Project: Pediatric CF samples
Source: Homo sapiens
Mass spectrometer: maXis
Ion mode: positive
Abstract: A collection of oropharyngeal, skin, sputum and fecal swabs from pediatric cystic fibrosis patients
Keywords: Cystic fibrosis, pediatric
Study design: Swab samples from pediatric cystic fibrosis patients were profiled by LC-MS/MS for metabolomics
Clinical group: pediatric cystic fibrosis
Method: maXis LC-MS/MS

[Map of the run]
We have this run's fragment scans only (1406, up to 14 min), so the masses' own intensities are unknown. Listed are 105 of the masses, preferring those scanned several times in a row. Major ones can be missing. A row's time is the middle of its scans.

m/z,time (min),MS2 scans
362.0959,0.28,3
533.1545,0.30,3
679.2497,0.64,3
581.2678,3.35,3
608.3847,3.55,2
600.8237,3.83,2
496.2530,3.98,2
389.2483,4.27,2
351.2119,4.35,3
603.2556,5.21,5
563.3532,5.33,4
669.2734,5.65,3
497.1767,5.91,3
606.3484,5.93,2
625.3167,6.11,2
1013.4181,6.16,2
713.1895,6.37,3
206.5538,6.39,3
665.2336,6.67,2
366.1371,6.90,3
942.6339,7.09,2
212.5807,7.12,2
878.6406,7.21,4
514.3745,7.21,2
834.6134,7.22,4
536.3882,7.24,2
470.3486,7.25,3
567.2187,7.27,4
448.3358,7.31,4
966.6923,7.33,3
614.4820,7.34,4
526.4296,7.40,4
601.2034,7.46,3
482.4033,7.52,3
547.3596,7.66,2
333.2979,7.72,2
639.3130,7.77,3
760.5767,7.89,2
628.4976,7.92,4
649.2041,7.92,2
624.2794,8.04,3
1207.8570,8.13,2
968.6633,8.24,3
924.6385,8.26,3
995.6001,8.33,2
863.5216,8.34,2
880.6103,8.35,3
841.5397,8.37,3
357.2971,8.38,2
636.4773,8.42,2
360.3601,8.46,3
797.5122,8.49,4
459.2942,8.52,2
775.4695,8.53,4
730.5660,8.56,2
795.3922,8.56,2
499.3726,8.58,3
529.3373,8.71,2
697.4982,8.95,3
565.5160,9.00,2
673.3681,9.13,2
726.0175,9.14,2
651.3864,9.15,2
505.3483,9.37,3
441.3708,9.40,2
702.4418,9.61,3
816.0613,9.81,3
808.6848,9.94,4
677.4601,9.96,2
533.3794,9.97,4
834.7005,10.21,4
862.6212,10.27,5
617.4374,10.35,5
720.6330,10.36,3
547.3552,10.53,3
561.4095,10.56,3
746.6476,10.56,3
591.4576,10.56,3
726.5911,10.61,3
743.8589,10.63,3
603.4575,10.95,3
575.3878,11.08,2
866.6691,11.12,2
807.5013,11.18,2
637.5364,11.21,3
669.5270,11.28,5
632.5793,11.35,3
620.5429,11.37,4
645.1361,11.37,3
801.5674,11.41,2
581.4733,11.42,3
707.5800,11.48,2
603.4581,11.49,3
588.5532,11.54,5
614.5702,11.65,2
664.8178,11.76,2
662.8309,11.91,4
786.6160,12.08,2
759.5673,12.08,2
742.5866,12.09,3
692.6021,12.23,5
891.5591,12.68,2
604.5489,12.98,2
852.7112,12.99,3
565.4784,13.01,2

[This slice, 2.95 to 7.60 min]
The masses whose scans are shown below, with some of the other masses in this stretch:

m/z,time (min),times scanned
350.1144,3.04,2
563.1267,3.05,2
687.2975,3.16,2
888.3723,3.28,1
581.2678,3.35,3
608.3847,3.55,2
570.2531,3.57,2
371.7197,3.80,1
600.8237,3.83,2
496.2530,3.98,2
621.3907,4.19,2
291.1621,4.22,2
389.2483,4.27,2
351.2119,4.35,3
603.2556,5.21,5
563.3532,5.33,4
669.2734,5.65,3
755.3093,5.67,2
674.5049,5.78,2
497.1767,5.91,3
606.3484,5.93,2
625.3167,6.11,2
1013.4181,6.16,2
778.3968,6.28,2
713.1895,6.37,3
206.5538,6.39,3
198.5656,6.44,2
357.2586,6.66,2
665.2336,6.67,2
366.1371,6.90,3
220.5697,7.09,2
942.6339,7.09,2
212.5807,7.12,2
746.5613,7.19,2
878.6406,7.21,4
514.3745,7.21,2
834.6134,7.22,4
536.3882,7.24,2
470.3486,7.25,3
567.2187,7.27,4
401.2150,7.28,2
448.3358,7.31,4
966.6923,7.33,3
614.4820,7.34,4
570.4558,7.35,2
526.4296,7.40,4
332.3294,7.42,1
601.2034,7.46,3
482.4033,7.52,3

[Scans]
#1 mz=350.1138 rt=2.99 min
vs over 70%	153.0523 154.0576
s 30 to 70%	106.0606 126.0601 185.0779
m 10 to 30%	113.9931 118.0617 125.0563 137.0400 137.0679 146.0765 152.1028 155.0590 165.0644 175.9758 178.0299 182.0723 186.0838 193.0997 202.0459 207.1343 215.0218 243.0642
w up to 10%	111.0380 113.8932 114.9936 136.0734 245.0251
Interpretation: [M+H]+ of C16H19N3O4S; a weak lead is Ampicillin, CC1(C)SC2C(NC(=O)C(N)c3ccccc3)C(=O)N2C1C(=O)O or something close to it. A better scan would help confirm this. Confidence 0.51.
Assigned peaks:
- 125.0563 = C2H9N2O4+
- 152.1028 = C4H14N3O3+ loss of C12H6OS
- 153.0523 = C6H7N3O2+•
- 165.0644 = C8H9N2O2+ loss of C8H11NO2S
- 175.9758 = C3H2N3O4S+ loss of C13H18
- 243.0642 = C14H11O4+ loss of C2H9N3S
- 245.0251 = C13H9O3S+ loss of C3H11N3O

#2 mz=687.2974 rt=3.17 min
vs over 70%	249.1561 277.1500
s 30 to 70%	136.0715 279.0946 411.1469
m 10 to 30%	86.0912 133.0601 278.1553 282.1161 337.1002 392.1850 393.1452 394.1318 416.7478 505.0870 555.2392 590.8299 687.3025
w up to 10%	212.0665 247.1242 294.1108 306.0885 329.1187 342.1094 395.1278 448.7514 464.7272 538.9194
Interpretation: Likely formula C32H42N6O11 ([M+H]+, ion C32H43N6O11+). Confidence 0.75.
Structure candidates for C32H42N6O11 [M+H]+, most likely first:
- CC(C)CC(NC(=O)C(N)Cc1ccc(O)cc1)C(=O)NC(CC(=O)O)C(=O)NC(CC(N)=O)C(=O)NC(Cc1ccc(O)cc1)C(=O)O, p=0.19
- CC(C)CC(NC(=O)C(N)Cc1ccc(O)cc1)C(=O)NC(Cc1ccc(O)cc1)C(=O)NC(CC(=O)O)C(=O)NC(CC(N)=O)C(=O)O, p=0.11
- CCC(C)C(NC(=O)C(CC(=O)O)NC(=O)C(N)Cc1ccc(O)cc1)C(=O)NC(CC(N)=O)C(=O)NC(Cc1ccc(O)cc1)C(=O)O, p=0.05
- COC(=O)C(Cc1ccc(O)cc1)NC(=O)CNC(=O)C(NC(=O)CNC(=O)C(CC(C)C)NC(=O)C(N)Cc1ccc(O)cc1)C(=O)O (in silico), p=0.03
- not listed, p=0.62
Assigned peaks:
- 133.0601 = C4H9N2O3+
- 136.0715 = C3H10N3O3+
- 212.0665 = C8H10N3O4+
- 277.1500 = C10H21N4O5+
- 294.1108 = C18H16NO3+
- 306.0885 = C5H16N5O10+
- 393.1452 = C22H21N2O5+
- 411.1469 = C12H23N6O10+
- 555.2392 = C23H35N6O10+ loss of C9H8O
- 687.3025 = C32H43N6O11+ precursor

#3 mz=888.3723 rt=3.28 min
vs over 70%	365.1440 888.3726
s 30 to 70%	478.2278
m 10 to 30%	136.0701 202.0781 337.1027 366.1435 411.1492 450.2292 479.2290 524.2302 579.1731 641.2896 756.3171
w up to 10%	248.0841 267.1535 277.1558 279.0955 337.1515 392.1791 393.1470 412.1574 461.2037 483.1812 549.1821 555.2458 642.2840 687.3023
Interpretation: Likely formula C39H53N9O15 ([M+H]+, ion C39H54N9O15+). Confidence 0.80.
Structure candidates for C39H53N9O15 [M+H]+, most likely first:
- CC(C)CC(NC(=O)C(Cc1ccc(O)cc1)NC(=O)C(CC(N)=O)NC(=O)C(N)CO)C(=O)NC(Cc1ccc(O)cc1)C(=O)NC(CC(=O)O)C(=O)NC(CC(N)=O)C(=O)O (in silico), p=0.15
- not listed, p=0.85
Assigned peaks:
- 267.1535 = C10H23N2O6+
- 337.1515 = C16H17N8O+
- 579.1731 = C28H27N4O10+
- 888.3726 = C39H54N9O15+ precursor

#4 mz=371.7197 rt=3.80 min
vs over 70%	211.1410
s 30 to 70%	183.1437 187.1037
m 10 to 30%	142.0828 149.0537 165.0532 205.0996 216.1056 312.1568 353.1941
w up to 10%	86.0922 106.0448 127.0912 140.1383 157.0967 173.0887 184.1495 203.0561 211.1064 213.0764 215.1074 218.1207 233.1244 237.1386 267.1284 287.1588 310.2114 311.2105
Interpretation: Low-mass fragments fit 157.0967 C7H13N2O2+.

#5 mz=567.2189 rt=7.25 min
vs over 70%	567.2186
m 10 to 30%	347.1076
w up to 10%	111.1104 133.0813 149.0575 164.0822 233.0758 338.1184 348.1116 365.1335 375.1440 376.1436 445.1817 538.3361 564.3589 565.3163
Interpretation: Likely formula C29H36O10 ([M+Na]+, ion C29H36NaO10+). Confidence 0.76.
Assigned peaks:
- 149.0575 = C7H10NaO2+
- 347.1076 = C16H20NaO7+
- 365.1335 = C20H22NaO5+
- 375.1440 = C20H23O7+ loss of C9H13NaO3
- 445.1817 = C22H30NaO8+ loss of C7H6O2
- 567.2186 = C29H36NaO10+ precursor

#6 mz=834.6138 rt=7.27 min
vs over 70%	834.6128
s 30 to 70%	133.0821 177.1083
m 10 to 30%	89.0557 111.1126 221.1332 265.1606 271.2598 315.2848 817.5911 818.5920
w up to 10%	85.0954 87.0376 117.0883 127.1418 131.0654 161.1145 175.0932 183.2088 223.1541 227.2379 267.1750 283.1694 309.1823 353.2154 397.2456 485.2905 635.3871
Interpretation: Tentative composition C41H88NO15+. A better scan would help confirm this.

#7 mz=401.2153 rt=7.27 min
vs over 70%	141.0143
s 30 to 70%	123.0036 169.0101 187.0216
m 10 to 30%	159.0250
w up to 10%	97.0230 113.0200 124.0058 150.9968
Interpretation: Likely formula C20H32O8 ([M+H]+, ion C20H33O8+). Much of the strong signal is not assigned to this ion.

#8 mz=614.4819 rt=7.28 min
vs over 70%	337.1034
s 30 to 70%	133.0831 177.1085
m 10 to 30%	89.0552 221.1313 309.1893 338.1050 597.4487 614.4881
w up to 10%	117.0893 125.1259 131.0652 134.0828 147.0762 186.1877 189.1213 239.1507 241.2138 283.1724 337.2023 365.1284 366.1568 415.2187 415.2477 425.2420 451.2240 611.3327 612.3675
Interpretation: Likely formula C31H64O10 ([M+NH4]+, ion C31H68NO10+).

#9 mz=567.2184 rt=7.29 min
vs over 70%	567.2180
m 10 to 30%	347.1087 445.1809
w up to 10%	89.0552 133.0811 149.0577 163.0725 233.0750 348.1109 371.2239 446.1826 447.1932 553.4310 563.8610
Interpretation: Likely formula C29H36O10 ([M+Na]+, ion C29H36NaO10+). Confidence 0.82.
Assigned peaks:
- 149.0577 = C7H10NaO2+
- 163.0725 = C8H12NaO2+
- 347.1087 = C16H20NaO7+
- 445.1809 = C22H30NaO8+ loss of C7H6O2
- 567.2180 = C29H36NaO10+ precursor

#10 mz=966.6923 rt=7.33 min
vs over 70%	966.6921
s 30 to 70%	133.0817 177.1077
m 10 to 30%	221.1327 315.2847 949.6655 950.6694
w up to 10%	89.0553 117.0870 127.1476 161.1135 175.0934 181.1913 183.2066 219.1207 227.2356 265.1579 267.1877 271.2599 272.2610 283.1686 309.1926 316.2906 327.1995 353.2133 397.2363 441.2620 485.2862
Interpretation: Neutral losses: NH3 to 949.6655. Low-mass fragments fit 127.1476 C9H19+.

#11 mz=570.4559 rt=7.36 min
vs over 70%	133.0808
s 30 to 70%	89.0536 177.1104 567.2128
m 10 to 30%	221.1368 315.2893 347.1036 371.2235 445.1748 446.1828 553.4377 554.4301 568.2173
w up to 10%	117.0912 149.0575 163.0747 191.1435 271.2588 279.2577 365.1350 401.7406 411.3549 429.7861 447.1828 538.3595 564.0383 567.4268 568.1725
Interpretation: Tentative composition C29H64NO9+. Much of the strong signal is not assigned to this ion.

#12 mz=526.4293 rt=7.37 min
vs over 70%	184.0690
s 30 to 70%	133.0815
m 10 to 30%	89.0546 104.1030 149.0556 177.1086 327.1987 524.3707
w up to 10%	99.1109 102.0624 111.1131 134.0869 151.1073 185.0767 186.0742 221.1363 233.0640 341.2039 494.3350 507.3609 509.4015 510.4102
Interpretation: Composition C27H60NO8+; not identified further. A better scan would help confirm this. Much of the strong signal is not assigned to this ion.

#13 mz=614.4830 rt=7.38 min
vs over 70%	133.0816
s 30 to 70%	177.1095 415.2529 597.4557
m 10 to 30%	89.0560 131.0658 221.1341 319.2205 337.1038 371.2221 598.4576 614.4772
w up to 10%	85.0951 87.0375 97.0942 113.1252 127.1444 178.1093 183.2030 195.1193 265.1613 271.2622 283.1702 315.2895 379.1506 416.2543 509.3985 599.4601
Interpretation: Composition C31H68NO10+; not identified further. A better scan would help confirm this. Much of the strong signal is not assigned to this ion.

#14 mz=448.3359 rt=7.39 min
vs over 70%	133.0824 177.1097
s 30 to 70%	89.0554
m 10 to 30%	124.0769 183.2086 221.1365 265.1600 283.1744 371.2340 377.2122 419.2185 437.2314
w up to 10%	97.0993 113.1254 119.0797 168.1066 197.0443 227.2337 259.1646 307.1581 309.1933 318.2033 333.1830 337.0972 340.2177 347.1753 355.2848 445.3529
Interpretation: Tentative composition C25H47NNaO4+. This ion alone may not settle the call. Much of the strong signal is not assigned to this ion.

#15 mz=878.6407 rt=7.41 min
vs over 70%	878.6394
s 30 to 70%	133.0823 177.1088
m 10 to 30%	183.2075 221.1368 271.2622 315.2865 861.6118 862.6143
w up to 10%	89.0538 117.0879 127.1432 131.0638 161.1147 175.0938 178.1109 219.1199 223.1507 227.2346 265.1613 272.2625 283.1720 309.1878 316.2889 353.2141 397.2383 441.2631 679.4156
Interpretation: Tentative composition C43H92NO16+. A better scan would help confirm this.

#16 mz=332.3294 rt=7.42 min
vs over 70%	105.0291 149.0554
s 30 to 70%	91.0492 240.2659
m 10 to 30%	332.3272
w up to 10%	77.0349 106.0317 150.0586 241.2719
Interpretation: Tentative composition C23H42N+. A better scan would help confirm this. Much of the strong signal is not assigned to this ion.

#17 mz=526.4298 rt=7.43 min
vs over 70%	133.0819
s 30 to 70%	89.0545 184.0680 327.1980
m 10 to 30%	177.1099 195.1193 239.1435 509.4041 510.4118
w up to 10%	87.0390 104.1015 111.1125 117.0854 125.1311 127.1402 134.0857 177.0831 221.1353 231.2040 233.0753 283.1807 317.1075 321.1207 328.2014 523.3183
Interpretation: Tentative composition C27H60NO8+. Much of the strong signal is not assigned to this ion.

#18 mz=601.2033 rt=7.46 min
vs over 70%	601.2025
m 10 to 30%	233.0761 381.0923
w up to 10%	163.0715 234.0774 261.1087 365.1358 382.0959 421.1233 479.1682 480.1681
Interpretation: Tentative composition C32H34NaO10+. This ion alone may not settle the call.

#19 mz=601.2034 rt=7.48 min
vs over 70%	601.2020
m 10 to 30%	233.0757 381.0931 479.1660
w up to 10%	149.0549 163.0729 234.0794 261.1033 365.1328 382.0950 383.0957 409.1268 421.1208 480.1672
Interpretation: Likely formula C32H34O10 ([M+Na]+, ion C32H34NaO10+). This ion alone may not settle the call. Confidence 0.78.
Assigned peaks:
- 163.0729 = C8H12NaO2+
- 365.1328 = C29H17+
- 381.0931 = C19H18NaO7+
- 409.1268 = C23H21O7+ loss of C9H13NaO3
- 479.1660 = C25H28NaO8+ loss of C7H6O2
- 601.2020 = C32H34NaO10+ precursor

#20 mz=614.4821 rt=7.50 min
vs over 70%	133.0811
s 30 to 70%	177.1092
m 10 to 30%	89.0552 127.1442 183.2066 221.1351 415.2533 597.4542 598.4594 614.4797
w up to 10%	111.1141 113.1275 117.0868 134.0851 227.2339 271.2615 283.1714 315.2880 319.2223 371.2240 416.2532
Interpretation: Tentative composition C31H68NO10+. A better scan would help confirm this. Much of the strong signal is not assigned to this ion.

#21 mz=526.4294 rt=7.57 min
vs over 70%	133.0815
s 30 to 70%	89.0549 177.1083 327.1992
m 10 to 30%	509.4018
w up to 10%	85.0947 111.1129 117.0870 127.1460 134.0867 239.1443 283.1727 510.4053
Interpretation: Composition C27H60NO8+; not identified further. A better scan would help confirm this. Much of the strong signal is not assigned to this ion.

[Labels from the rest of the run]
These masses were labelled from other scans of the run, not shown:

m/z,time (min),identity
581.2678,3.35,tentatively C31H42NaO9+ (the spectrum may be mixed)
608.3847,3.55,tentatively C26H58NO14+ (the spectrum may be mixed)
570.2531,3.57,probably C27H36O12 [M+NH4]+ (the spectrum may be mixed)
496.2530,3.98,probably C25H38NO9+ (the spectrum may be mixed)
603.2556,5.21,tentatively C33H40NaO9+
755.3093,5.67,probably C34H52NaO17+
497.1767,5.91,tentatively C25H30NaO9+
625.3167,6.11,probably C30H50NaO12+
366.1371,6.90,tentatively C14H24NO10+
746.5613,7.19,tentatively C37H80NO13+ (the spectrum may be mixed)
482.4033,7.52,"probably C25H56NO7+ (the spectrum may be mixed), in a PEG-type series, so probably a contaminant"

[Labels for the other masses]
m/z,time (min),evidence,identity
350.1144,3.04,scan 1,"tentatively Ampicillin or an isomer, C16H19N3O4S [M+H]+"
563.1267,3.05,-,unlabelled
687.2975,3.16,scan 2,probably C32H42N6O11 [M+H]+
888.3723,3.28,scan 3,probably C39H53N9O15 [M+H]+
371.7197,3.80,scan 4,unlabelled
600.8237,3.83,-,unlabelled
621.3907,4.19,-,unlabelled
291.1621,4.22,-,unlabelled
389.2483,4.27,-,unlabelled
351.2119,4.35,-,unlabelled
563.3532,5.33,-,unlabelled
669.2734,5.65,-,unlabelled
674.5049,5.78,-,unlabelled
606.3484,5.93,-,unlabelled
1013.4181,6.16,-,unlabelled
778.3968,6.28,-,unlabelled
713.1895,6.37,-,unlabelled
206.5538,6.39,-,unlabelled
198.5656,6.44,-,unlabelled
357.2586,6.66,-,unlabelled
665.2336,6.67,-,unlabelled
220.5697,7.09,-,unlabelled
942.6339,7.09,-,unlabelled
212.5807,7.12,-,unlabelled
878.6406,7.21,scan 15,tentatively C43H92NO16+
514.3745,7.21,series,"probably an ethoxylated polymer, in a series with steps of C2H4O"
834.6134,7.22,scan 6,tentatively C41H88NO15+
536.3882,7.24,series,"probably an ethoxylated polymer, in a series with steps of C2H4O"
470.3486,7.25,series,"probably an ethoxylated polymer, in a series with steps of C2H4O"
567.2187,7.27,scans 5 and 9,probably C29H36O10 [M+Na]+
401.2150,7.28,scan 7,probably C20H32O8 [M+H]+ (the spectrum may be mixed)
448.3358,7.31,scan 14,"tentatively C25H47NNaO4+ (the spectrum may be mixed), in a PEG-type series, so probably a contaminant"
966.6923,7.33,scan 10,unlabelled
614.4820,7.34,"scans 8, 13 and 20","probably C31H64O10 [M+NH4]+, in a PEG-type series, so probably a contaminant"
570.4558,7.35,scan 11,"tentatively C29H64NO9+ (the spectrum may be mixed), in a PEG-type series, so probably a contaminant"
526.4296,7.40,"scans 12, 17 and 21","probably C27H60NO8+ (the spectrum may be mixed), in a PEG-type series, so probably a contaminant"
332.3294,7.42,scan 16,tentatively C23H42N+ (the spectrum may be mixed)
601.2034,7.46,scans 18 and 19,probably C32H34O10 [M+Na]+